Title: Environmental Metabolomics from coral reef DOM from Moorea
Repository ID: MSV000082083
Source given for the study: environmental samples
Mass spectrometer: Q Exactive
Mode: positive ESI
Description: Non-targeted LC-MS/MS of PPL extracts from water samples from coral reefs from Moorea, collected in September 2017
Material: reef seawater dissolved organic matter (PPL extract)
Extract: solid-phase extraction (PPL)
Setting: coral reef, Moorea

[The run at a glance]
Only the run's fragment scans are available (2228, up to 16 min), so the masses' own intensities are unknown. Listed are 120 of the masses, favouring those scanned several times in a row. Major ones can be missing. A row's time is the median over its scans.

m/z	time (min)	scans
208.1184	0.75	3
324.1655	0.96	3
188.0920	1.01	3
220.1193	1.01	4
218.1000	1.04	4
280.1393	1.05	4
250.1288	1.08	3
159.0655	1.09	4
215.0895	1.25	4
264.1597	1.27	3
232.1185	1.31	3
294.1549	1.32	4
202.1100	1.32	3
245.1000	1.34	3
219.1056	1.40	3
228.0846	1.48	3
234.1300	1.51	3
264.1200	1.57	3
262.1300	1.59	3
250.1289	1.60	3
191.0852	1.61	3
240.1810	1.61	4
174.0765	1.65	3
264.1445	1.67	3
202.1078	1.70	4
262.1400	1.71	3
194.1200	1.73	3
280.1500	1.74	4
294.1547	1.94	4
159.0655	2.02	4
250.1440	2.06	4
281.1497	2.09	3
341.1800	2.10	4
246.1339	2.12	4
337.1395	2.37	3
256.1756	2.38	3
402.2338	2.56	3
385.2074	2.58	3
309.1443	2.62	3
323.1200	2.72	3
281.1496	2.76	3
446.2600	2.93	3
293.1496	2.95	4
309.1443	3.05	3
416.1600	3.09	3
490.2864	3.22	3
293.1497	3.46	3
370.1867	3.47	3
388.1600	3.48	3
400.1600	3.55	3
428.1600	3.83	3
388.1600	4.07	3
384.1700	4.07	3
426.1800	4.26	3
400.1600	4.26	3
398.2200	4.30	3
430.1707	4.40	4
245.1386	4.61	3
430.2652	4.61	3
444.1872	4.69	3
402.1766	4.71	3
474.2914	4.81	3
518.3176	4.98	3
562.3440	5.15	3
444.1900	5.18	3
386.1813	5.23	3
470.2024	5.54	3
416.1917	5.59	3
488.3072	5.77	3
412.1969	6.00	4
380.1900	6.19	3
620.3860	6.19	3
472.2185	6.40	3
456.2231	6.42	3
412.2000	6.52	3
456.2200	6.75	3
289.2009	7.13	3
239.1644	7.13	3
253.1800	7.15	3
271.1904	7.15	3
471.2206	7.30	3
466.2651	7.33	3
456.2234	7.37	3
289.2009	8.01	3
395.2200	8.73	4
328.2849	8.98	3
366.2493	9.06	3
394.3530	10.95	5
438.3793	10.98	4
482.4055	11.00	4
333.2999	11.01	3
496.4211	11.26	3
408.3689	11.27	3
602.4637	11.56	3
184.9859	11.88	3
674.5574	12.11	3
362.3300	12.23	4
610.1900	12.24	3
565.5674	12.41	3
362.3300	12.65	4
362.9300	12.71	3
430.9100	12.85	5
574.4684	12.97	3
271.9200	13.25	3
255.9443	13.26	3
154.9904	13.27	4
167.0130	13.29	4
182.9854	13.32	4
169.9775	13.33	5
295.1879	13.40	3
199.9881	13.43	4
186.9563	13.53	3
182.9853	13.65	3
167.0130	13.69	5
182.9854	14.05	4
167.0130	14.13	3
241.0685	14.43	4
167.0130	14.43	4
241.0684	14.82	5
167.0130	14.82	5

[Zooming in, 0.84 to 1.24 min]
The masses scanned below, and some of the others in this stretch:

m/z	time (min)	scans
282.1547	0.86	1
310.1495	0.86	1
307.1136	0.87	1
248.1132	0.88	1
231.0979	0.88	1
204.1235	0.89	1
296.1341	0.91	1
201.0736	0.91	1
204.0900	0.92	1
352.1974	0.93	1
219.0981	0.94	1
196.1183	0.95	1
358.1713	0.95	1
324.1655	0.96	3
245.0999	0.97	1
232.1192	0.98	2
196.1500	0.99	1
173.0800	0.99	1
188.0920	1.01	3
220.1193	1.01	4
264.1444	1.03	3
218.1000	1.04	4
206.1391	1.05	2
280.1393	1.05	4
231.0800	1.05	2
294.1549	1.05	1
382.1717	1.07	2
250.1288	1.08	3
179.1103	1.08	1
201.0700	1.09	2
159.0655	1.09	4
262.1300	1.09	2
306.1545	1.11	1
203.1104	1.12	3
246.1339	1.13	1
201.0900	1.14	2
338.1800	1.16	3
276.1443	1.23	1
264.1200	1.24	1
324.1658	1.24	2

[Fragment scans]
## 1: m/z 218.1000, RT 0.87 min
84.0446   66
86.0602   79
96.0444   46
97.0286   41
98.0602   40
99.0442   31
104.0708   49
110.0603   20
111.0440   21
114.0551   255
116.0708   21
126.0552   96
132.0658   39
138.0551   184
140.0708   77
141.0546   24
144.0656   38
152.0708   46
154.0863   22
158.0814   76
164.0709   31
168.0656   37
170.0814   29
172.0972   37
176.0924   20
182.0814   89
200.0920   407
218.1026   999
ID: By mass alone: 144.0656 C6H10NO3+, 104.0708 C4H10NO2+. Formula: undetermined. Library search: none.

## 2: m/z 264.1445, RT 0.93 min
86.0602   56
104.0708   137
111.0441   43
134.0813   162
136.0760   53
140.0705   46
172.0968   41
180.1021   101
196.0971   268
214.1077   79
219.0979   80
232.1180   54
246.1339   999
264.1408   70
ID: C11H22NO6+; most likely C11H21NO6 as [M+H]+. No structure assigned. (p = 0.93).
Assigned peaks:
m/z 86.0602 C4H8NO+
m/z 104.0708 C4H10NO2+
m/z 111.0441 C6H7O2+
m/z 134.0813 C5H12NO3+
m/z 136.0760 C8H10NO+
m/z 140.0705 C7H10NO2+
m/z 172.0968 C8H14NO3+ loss of C3H8O3
m/z 180.1021 C10H14NO2+
m/z 196.0971 C10H14NO3+
m/z 214.1077 C10H16NO4+
m/z 232.1180 C10H18NO5+ loss of CH4O
m/z 246.1339 C11H20NO5+ loss of H2O

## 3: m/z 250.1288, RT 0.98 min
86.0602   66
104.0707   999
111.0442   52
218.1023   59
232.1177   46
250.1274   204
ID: C10H20NO6+; most likely C10H19NO6 as [M+H]+. No structure assigned. (p = 0.84).
Assigned peaks:
m/z 86.0602 C4H8NO+
m/z 104.0707 C4H10NO2+
m/z 111.0442 C6H7O2+
m/z 218.1023 C9H16NO5+ loss of CH4O
m/z 232.1177 C10H18NO5+ loss of H2O
m/z 250.1274 C10H20NO6+ (precursor)

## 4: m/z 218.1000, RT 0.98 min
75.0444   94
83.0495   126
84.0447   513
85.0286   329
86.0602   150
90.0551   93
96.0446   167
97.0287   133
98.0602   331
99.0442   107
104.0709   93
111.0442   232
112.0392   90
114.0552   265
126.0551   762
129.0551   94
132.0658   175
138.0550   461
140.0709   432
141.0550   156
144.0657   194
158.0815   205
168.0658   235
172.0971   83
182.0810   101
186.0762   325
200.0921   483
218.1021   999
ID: By mass alone: 144.0657 C6H10NO3+, 104.0709 C4H10NO2+, 90.0551 C3H8NO2+, 75.0444 C3H7O2+. Formula: undetermined. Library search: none.

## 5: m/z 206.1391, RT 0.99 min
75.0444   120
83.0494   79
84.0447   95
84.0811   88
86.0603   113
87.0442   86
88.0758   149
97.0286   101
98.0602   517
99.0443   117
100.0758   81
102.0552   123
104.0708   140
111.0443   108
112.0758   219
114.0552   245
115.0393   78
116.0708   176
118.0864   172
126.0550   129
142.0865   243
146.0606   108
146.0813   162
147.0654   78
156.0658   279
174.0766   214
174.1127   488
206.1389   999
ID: Composition C9H20NO4+; not identified further. (p = 0.94).
Assigned peaks:
m/z 75.0444 C3H7O2+
m/z 83.0494 C5H7O+
m/z 84.0447 C4H6NO+
m/z 84.0811 C5H10N+
m/z 86.0603 C4H8NO+
m/z 87.0442 C4H7O2+
m/z 88.0758 C4H10NO+
m/z 97.0286 C5H5O2+
m/z 98.0602 C5H8NO+
m/z 99.0443 C5H7O2+
m/z 100.0758 C5H10NO+
m/z 102.0552 C4H8NO2+
m/z 104.0708 C4H10NO2+
m/z 111.0443 C6H7O2+
m/z 112.0758 C6H10NO+
m/z 116.0708 C5H10NO2+ loss of C4H10O2
m/z 118.0864 C5H12NO2+ loss of C4H8O2
m/z 126.0550 C6H8NO2+
m/z 142.0865 C7H12NO2+
m/z 146.0813 C6H12NO3+ loss of C3H8O
m/z 147.0654 C6H11O4+ loss of C3H9N
m/z 174.1127 C8H16NO3+ loss of CH4O
m/z 206.1389 C9H20NO4+ (precursor)

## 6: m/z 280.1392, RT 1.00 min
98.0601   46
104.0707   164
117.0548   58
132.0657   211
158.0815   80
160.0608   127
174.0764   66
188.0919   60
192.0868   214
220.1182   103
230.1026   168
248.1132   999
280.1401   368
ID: Composition C11H22NO7+; not identified further. (p = 1.00).
Assigned peaks:
m/z 98.0601 C5H8NO+
m/z 104.0707 C4H10NO2+
m/z 117.0548 C5H9O3+
m/z 132.0657 C5H10NO3+
m/z 158.0815 C7H12NO3+
m/z 160.0608 C6H10NO4+
m/z 174.0764 C7H12NO4+
m/z 188.0919 C8H14NO4+ loss of C3H8O3
m/z 192.0868 C7H14NO5+ loss of C4H8O2
m/z 220.1182 C9H18NO5+ loss of C2H4O2
m/z 230.1026 C10H16NO5+
m/z 248.1132 C10H18NO6+ loss of CH4O
m/z 280.1401 C11H22NO7+ (precursor)

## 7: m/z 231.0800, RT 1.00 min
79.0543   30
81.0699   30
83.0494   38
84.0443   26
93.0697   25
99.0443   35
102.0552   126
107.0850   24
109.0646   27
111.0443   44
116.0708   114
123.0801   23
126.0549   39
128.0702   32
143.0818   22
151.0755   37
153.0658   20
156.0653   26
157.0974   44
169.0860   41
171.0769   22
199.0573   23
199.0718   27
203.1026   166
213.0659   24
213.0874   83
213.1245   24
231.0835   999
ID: By mass alone: 171.0769 C7H11N2O3+, 157.0974 C7H13N2O2+, 153.0658 C7H9N2O2+, 143.0818 C6H11N2O2+, 126.0549 C6H8NO2+, 116.0708 C5H10NO2+, 111.0443 C6H7O2+, 109.0646 C7H9O+, 102.0552 C4H8NO2+, 99.0443 C5H7O2+, 93.0697 C7H9+, 84.0443 C4H6NO+, 83.0494 C5H7O+, 81.0699 C6H9+, 79.0543 C6H7+. Often a marker: 84.0443 (glutamate or glutamine fragment); isomers are possible. Formula: undetermined. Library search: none.

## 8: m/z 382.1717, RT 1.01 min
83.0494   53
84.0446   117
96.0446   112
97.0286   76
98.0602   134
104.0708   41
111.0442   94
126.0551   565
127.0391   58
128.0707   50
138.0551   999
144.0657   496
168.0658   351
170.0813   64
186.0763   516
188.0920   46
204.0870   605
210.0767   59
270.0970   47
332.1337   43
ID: C15H28NO10+; most likely C15H27NO10 as [M+H]+. No structure assigned. (p = 0.99).
Assigned peaks:
m/z 83.0494 C5H7O+
m/z 84.0446 C4H6NO+
m/z 96.0446 C5H6NO+
m/z 97.0286 C5H5O2+
m/z 98.0602 C5H8NO+
m/z 104.0708 C4H10NO2+
m/z 111.0442 C6H7O2+
m/z 126.0551 C6H8NO2+
m/z 127.0391 C6H7O3+
m/z 128.0707 C6H10NO2+
m/z 138.0551 C7H8NO2+
m/z 144.0657 C6H10NO3+
m/z 168.0658 C8H10NO3+
m/z 170.0813 C8H12NO3+
m/z 186.0763 C8H12NO4+
m/z 188.0920 C8H14NO4+
m/z 204.0870 C8H14NO5+
m/z 210.0767 C10H12NO4+
m/z 270.0970 C12H16NO6+
m/z 332.1337 C14H22NO8+

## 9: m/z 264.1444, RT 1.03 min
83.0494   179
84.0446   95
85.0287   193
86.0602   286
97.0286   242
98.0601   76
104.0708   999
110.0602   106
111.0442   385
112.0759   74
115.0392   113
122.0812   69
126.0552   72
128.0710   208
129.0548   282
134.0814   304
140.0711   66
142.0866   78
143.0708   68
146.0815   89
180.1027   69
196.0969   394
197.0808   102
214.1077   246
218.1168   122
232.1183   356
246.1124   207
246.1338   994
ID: Composition C11H22NO6+; not identified further. (p = 0.94).
Assigned peaks:
m/z 83.0494 C5H7O+
m/z 84.0446 C4H6NO+
m/z 85.0287 C4H5O2+
m/z 86.0602 C4H8NO+
m/z 97.0286 C5H5O2+
m/z 98.0601 C5H8NO+
m/z 104.0708 C4H10NO2+
m/z 110.0602 C6H8NO+
m/z 111.0442 C6H7O2+
m/z 112.0759 C6H10NO+
m/z 115.0392 C5H7O3+
m/z 122.0812 C4H12NO3+
m/z 126.0552 C6H8NO2+
m/z 128.0710 C6H10NO2+
m/z 129.0548 C6H9O3+
m/z 134.0814 C5H12NO3+
m/z 140.0711 C7H10NO2+
m/z 142.0866 C7H12NO2+
m/z 143.0708 C7H11O3+
m/z 146.0815 C6H12NO3+
m/z 180.1027 C10H14NO2+
m/z 196.0969 C10H14NO3+
m/z 197.0808 C10H13O4+
m/z 214.1077 C10H16NO4+
m/z 232.1183 C10H18NO5+ loss of CH4O
m/z 246.1338 C11H20NO5+ loss of H2O

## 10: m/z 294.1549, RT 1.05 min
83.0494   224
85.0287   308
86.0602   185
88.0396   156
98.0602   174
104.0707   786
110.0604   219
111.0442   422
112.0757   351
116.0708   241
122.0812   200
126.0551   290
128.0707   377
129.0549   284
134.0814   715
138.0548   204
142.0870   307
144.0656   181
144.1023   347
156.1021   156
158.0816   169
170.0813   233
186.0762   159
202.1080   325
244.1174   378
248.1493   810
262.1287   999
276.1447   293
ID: C12H24NO7+; most likely C12H23NO7 as [M+H]+. No structure assigned. (p = 0.95).
Assigned peaks:
m/z 83.0494 C5H7O+
m/z 85.0287 C4H5O2+
m/z 86.0602 C4H8NO+
m/z 88.0396 C3H6NO2+
m/z 98.0602 C5H8NO+
m/z 104.0707 C4H10NO2+
m/z 110.0604 C6H8NO+
m/z 111.0442 C6H7O2+
m/z 112.0757 C6H10NO+
m/z 116.0708 C5H10NO2+
m/z 122.0812 C4H12NO3+
m/z 126.0551 C6H8NO2+
m/z 128.0707 C6H10NO2+
m/z 129.0549 C6H9O3+
m/z 134.0814 C5H12NO3+
m/z 138.0548 C7H8NO2+
m/z 142.0870 C7H12NO2+
m/z 144.0656 C6H10NO3+
m/z 144.1023 C7H14NO2+
m/z 156.1021 C8H14NO2+
m/z 158.0816 C7H12NO3+
m/z 202.1080 C9H16NO4+ loss of C3H8O3
m/z 244.1174 C11H18NO5+
m/z 248.1493 C11H22NO5+ loss of CH2O2
m/z 262.1287 C11H20NO6+ loss of CH4O
m/z 276.1447 C12H22NO6+ loss of H2O

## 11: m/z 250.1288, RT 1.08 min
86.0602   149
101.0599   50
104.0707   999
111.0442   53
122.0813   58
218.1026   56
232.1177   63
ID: C10H20NO6+; most likely C10H19NO6 as [M+H]+. No structure assigned. (p = 0.86).
Assigned peaks:
m/z 86.0602 C4H8NO+
m/z 101.0599 C5H9O2+
m/z 104.0707 C4H10NO2+
m/z 111.0442 C6H7O2+
m/z 122.0813 C4H12NO3+
m/z 218.1026 C9H16NO5+ loss of CH4O
m/z 232.1177 C10H18NO5+ loss of H2O

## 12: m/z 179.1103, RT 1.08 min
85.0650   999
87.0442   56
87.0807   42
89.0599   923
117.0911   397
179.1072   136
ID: Formula C8H18O2S ([M+H]+), rings plus double bonds: 0. No structure assigned.
Assigned peaks:
m/z 85.0650 C5H9O+
m/z 87.0442 C4H7O2+
m/z 87.0807 C5H11O+ loss of C3H8OS
m/z 117.0911 C6H13O2+ loss of C2H6S

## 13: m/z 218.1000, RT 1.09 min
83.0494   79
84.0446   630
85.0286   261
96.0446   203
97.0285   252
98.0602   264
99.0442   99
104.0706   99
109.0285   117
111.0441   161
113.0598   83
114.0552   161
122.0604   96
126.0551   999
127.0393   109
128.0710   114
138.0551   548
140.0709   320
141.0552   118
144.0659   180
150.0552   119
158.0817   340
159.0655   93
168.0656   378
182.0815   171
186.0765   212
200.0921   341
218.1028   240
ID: C9H16NO5+; most likely C9H15NO5 as [M+H]+. No structure assigned. (p = 0.77).
Assigned peaks:
m/z 83.0494 C5H7O+
m/z 84.0446 C4H6NO+
m/z 85.0286 C4H5O2+
m/z 96.0446 C5H6NO+
m/z 97.0285 C5H5O2+
m/z 98.0602 C5H8NO+
m/z 99.0442 C5H7O2+
m/z 104.0706 C4H10NO2+
m/z 109.0285 C6H5O2+
m/z 111.0441 C6H7O2+
m/z 113.0598 C6H9O2+
m/z 114.0552 C5H8NO2+
m/z 122.0604 C7H8NO+
m/z 126.0551 C6H8NO2+ loss of C3H8O3
m/z 127.0393 C6H7O3+ loss of C3H9NO2
m/z 128.0710 C6H10NO2+ loss of C3H6O3
m/z 138.0551 C7H8NO2+
m/z 140.0709 C7H10NO2+ loss of C2H6O3
m/z 141.0552 C7H9O3+ loss of C2H7NO2
m/z 144.0659 C6H10NO3+ loss of C3H6O2
m/z 150.0552 C8H8NO2+
m/z 158.0817 C7H12NO3+ loss of C2H4O2
m/z 159.0655 C7H11O4+ loss of C2H5NO
m/z 168.0656 C8H10NO3+
m/z 182.0815 C9H12NO3+ loss of 2 H2O
m/z 186.0765 C8H12NO4+ loss of CH4O
m/z 200.0921 C9H14NO4+ loss of H2O
m/z 218.1028 C9H16NO5+ (precursor)

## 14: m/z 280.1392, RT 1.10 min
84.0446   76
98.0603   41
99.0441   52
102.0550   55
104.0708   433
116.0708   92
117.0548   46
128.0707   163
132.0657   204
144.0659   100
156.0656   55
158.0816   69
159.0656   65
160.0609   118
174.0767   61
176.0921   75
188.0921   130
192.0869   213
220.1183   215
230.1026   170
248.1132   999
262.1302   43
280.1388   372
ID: Composition C11H22NO7+; not identified further. (p = 1.00).
Assigned peaks:
m/z 84.0446 C4H6NO+
m/z 98.0603 C5H8NO+
m/z 99.0441 C5H7O2+
m/z 102.0550 C4H8NO2+
m/z 104.0708 C4H10NO2+
m/z 116.0708 C5H10NO2+
m/z 117.0548 C5H9O3+
m/z 128.0707 C6H10NO2+
m/z 132.0657 C5H10NO3+
m/z 144.0659 C6H10NO3+
m/z 158.0816 C7H12NO3+
m/z 159.0656 C7H11O4+
m/z 160.0609 C6H10NO4+
m/z 174.0767 C7H12NO4+
m/z 176.0921 C7H14NO4+
m/z 188.0921 C8H14NO4+ loss of C3H8O3
m/z 192.0869 C7H14NO5+ loss of C4H8O2
m/z 220.1183 C9H18NO5+ loss of C2H4O2
m/z 230.1026 C10H16NO5+
m/z 248.1132 C10H18NO6+ loss of CH4O
m/z 280.1388 C11H22NO7+ (precursor)

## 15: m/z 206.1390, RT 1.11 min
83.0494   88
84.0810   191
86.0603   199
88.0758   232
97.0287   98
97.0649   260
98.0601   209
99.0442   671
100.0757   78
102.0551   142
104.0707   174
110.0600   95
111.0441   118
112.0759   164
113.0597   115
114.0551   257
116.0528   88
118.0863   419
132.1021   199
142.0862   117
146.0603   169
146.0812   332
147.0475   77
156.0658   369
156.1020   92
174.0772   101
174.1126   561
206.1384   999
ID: Composition C9H20NO4+; not identified further. (p = 0.98).
Assigned peaks:
m/z 83.0494 C5H7O+
m/z 84.0810 C5H10N+
m/z 86.0603 C4H8NO+
m/z 88.0758 C4H10NO+
m/z 97.0287 C5H5O2+
m/z 97.0649 C6H9O+
m/z 98.0601 C5H8NO+
m/z 99.0442 C5H7O2+
m/z 100.0757 C5H10NO+
m/z 102.0551 C4H8NO2+
m/z 104.0707 C4H10NO2+
m/z 110.0600 C6H8NO+
m/z 111.0441 C6H7O2+
m/z 112.0759 C6H10NO+
m/z 113.0597 C6H9O2+
m/z 118.0863 C5H12NO2+ loss of C4H8O2
m/z 132.1021 C6H14NO2+ loss of C3H6O2
m/z 142.0862 C7H12NO2+
m/z 146.0812 C6H12NO3+ loss of C3H8O
m/z 156.1020 C8H14NO2+
m/z 174.1126 C8H16NO3+ loss of CH4O
m/z 206.1384 C9H20NO4+ (precursor)

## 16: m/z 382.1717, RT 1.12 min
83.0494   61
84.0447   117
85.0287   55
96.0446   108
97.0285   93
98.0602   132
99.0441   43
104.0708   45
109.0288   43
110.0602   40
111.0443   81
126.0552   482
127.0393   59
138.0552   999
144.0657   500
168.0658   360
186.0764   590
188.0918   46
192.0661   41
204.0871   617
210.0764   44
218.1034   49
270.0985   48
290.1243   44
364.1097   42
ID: C15H28NO10+; most likely C15H27NO10 as [M+H]+. No structure assigned. (p = 0.99). Class: Organooxygen compounds.
Assigned peaks:
m/z 83.0494 C5H7O+
m/z 84.0447 C4H6NO+
m/z 85.0287 C4H5O2+
m/z 96.0446 C5H6NO+
m/z 97.0285 C5H5O2+
m/z 98.0602 C5H8NO+
m/z 99.0441 C5H7O2+
m/z 104.0708 C4H10NO2+
m/z 109.0288 C6H5O2+
m/z 110.0602 C6H8NO+
m/z 111.0443 C6H7O2+
m/z 126.0552 C6H8NO2+
m/z 127.0393 C6H7O3+
m/z 138.0552 C7H8NO2+
m/z 144.0657 C6H10NO3+
m/z 168.0658 C8H10NO3+
m/z 186.0764 C8H12NO4+
m/z 188.0918 C8H14NO4+
m/z 192.0661 C10H10NO3+
m/z 204.0871 C8H14NO5+
m/z 210.0764 C10H12NO4+
m/z 218.1034 C9H16NO5+
m/z 270.0985 C12H16NO6+
m/z 290.1243 C12H20NO7+ loss of C3H8O3

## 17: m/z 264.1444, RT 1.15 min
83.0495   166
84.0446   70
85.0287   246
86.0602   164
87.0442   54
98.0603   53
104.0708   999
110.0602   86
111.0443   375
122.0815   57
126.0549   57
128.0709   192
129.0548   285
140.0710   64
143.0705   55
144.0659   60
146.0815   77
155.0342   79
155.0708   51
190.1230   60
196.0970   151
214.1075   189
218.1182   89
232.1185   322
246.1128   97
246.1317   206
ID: C11H22NO6+; most likely C11H21NO6 as [M+H]+. No structure assigned. (p = 0.94).
Assigned peaks:
m/z 83.0495 C5H7O+
m/z 84.0446 C4H6NO+
m/z 85.0287 C4H5O2+
m/z 86.0602 C4H8NO+
m/z 87.0442 C4H7O2+
m/z 98.0603 C5H8NO+
m/z 104.0708 C4H10NO2+
m/z 110.0602 C6H8NO+
m/z 111.0443 C6H7O2+
m/z 122.0815 C4H12NO3+
m/z 126.0549 C6H8NO2+
m/z 128.0709 C6H10NO2+
m/z 129.0548 C6H9O3+
m/z 140.0710 C7H10NO2+
m/z 143.0705 C7H11O3+
m/z 144.0659 C6H10NO3+
m/z 146.0815 C6H12NO3+
m/z 155.0708 C8H11O3+
m/z 196.0970 C10H14NO3+
m/z 214.1075 C10H16NO4+
m/z 232.1185 C10H18NO5+ loss of CH4O

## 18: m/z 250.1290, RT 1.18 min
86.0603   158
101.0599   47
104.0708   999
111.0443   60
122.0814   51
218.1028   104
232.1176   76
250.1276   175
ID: C10H20NO6+; most likely C10H19NO6 as [M+H]+. No structure assigned. (p = 0.85).
Assigned peaks:
m/z 86.0603 C4H8NO+
m/z 101.0599 C5H9O2+
m/z 104.0708 C4H10NO2+
m/z 111.0443 C6H7O2+
m/z 122.0814 C4H12NO3+
m/z 218.1028 C9H16NO5+ loss of CH4O
m/z 232.1176 C10H18NO5+ loss of H2O
m/z 250.1276 C10H20NO6+ (precursor)

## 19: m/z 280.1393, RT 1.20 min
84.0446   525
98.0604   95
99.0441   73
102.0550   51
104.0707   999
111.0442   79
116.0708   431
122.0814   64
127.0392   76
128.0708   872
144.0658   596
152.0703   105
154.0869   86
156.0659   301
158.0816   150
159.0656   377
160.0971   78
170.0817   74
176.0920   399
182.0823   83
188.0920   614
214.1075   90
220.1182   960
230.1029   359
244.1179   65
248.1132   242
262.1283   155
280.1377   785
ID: C11H22NO7+; most likely C11H21NO7 as [M+H]+. No structure assigned. (p = 0.88).
Assigned peaks:
m/z 84.0446 C4H6NO+
m/z 98.0604 C5H8NO+
m/z 99.0441 C5H7O2+
m/z 102.0550 C4H8NO2+
m/z 104.0707 C4H10NO2+
m/z 111.0442 C6H7O2+
m/z 116.0708 C5H10NO2+
m/z 122.0814 C4H12NO3+
m/z 127.0392 C6H7O3+
m/z 128.0708 C6H10NO2+
m/z 144.0658 C6H10NO3+
m/z 152.0703 C8H10NO2+
m/z 154.0869 C8H12NO2+
m/z 158.0816 C7H12NO3+
m/z 159.0656 C7H11O4+
m/z 160.0971 C7H14NO3+
m/z 170.0817 C8H12NO3+
m/z 176.0920 C7H14NO4+
m/z 182.0823 C9H12NO3+
m/z 188.0920 C8H14NO4+ loss of C3H8O3
m/z 214.1075 C10H16NO4+
m/z 220.1182 C9H18NO5+ loss of C2H4O2
m/z 230.1029 C10H16NO5+
m/z 244.1179 C11H18NO5+ loss of 2 H2O
m/z 248.1132 C10H18NO6+ loss of CH4O
m/z 262.1283 C11H20NO6+ loss of H2O
m/z 280.1377 C11H22NO7+ (precursor)

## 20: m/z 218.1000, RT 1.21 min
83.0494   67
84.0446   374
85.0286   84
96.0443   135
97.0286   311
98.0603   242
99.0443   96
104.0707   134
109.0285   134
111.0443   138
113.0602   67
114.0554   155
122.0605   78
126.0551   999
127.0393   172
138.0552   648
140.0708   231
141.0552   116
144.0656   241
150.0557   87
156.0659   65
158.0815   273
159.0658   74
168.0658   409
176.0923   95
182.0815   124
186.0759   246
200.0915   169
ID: C9H16NO5+; most likely C9H15NO5 as [M+H]+. No structure assigned. (p = 0.77).
Assigned peaks:
m/z 83.0494 C5H7O+
m/z 84.0446 C4H6NO+
m/z 85.0286 C4H5O2+
m/z 96.0443 C5H6NO+
m/z 97.0286 C5H5O2+
m/z 98.0603 C5H8NO+
m/z 99.0443 C5H7O2+
m/z 104.0707 C4H10NO2+
m/z 109.0285 C6H5O2+
m/z 111.0443 C6H7O2+
m/z 113.0602 C6H9O2+
m/z 114.0554 C5H8NO2+
m/z 122.0605 C7H8NO+
m/z 126.0551 C6H8NO2+ loss of C3H8O3
m/z 127.0393 C6H7O3+ loss of C3H9NO2
m/z 138.0552 C7H8NO2+
m/z 140.0708 C7H10NO2+ loss of C2H6O3
m/z 141.0552 C7H9O3+ loss of C2H7NO2
m/z 144.0656 C6H10NO3+ loss of C3H6O2
m/z 150.0557 C8H8NO2+
m/z 156.0659 C7H10NO3+ loss of C2H6O2
m/z 158.0815 C7H12NO3+ loss of C2H4O2
m/z 159.0658 C7H11O4+ loss of C2H5NO
m/z 168.0658 C8H10NO3+
m/z 176.0923 C7H14NO4+ loss of C2H2O
m/z 182.0815 C9H12NO3+ loss of 2 H2O
m/z 186.0759 C8H12NO4+ loss of CH4O
m/z 200.0915 C9H14NO4+ loss of H2O

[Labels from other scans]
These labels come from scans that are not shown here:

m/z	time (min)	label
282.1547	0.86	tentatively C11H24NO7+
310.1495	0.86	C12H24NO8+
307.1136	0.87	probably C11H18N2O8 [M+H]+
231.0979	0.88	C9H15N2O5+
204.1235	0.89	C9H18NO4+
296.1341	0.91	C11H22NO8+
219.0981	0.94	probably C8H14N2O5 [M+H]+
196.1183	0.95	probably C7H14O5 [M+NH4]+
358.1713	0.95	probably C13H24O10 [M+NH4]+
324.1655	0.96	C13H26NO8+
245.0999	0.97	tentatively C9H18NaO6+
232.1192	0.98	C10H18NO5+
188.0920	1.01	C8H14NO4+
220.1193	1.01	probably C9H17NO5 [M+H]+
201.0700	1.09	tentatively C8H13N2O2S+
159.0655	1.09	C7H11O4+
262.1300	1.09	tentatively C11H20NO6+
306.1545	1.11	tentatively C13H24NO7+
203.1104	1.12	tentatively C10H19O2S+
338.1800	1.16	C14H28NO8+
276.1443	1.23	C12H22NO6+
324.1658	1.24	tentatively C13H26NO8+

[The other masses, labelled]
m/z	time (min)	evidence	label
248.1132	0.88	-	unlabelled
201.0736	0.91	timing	probably [M+Na]+ of the molecule that gives 196.1183 (C7H14O5)
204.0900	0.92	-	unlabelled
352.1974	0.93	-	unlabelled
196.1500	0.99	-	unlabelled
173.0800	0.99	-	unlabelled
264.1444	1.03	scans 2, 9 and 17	probably C11H21NO6 [M+H]+
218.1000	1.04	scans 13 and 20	probably C9H15NO5 [M+H]+
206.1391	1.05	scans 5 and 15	C9H20NO4+
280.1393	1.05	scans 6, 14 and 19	probably C11H21NO7 [M+H]+
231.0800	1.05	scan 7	unlabelled
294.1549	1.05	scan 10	probably C12H23NO7 [M+H]+
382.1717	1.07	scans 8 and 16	probably C15H27NO10 [M+H]+
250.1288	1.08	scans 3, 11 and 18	probably C10H19NO6 [M+H]+
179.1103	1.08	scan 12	probably C8H18O2S [M+H]+
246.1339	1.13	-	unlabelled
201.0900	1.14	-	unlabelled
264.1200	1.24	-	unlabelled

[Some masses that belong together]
- At 0.95 min, 2 masses probably come from one molecule, C7H14O5: 196.1183 [M+NH4]+ and 201.0736 [M+Na]+.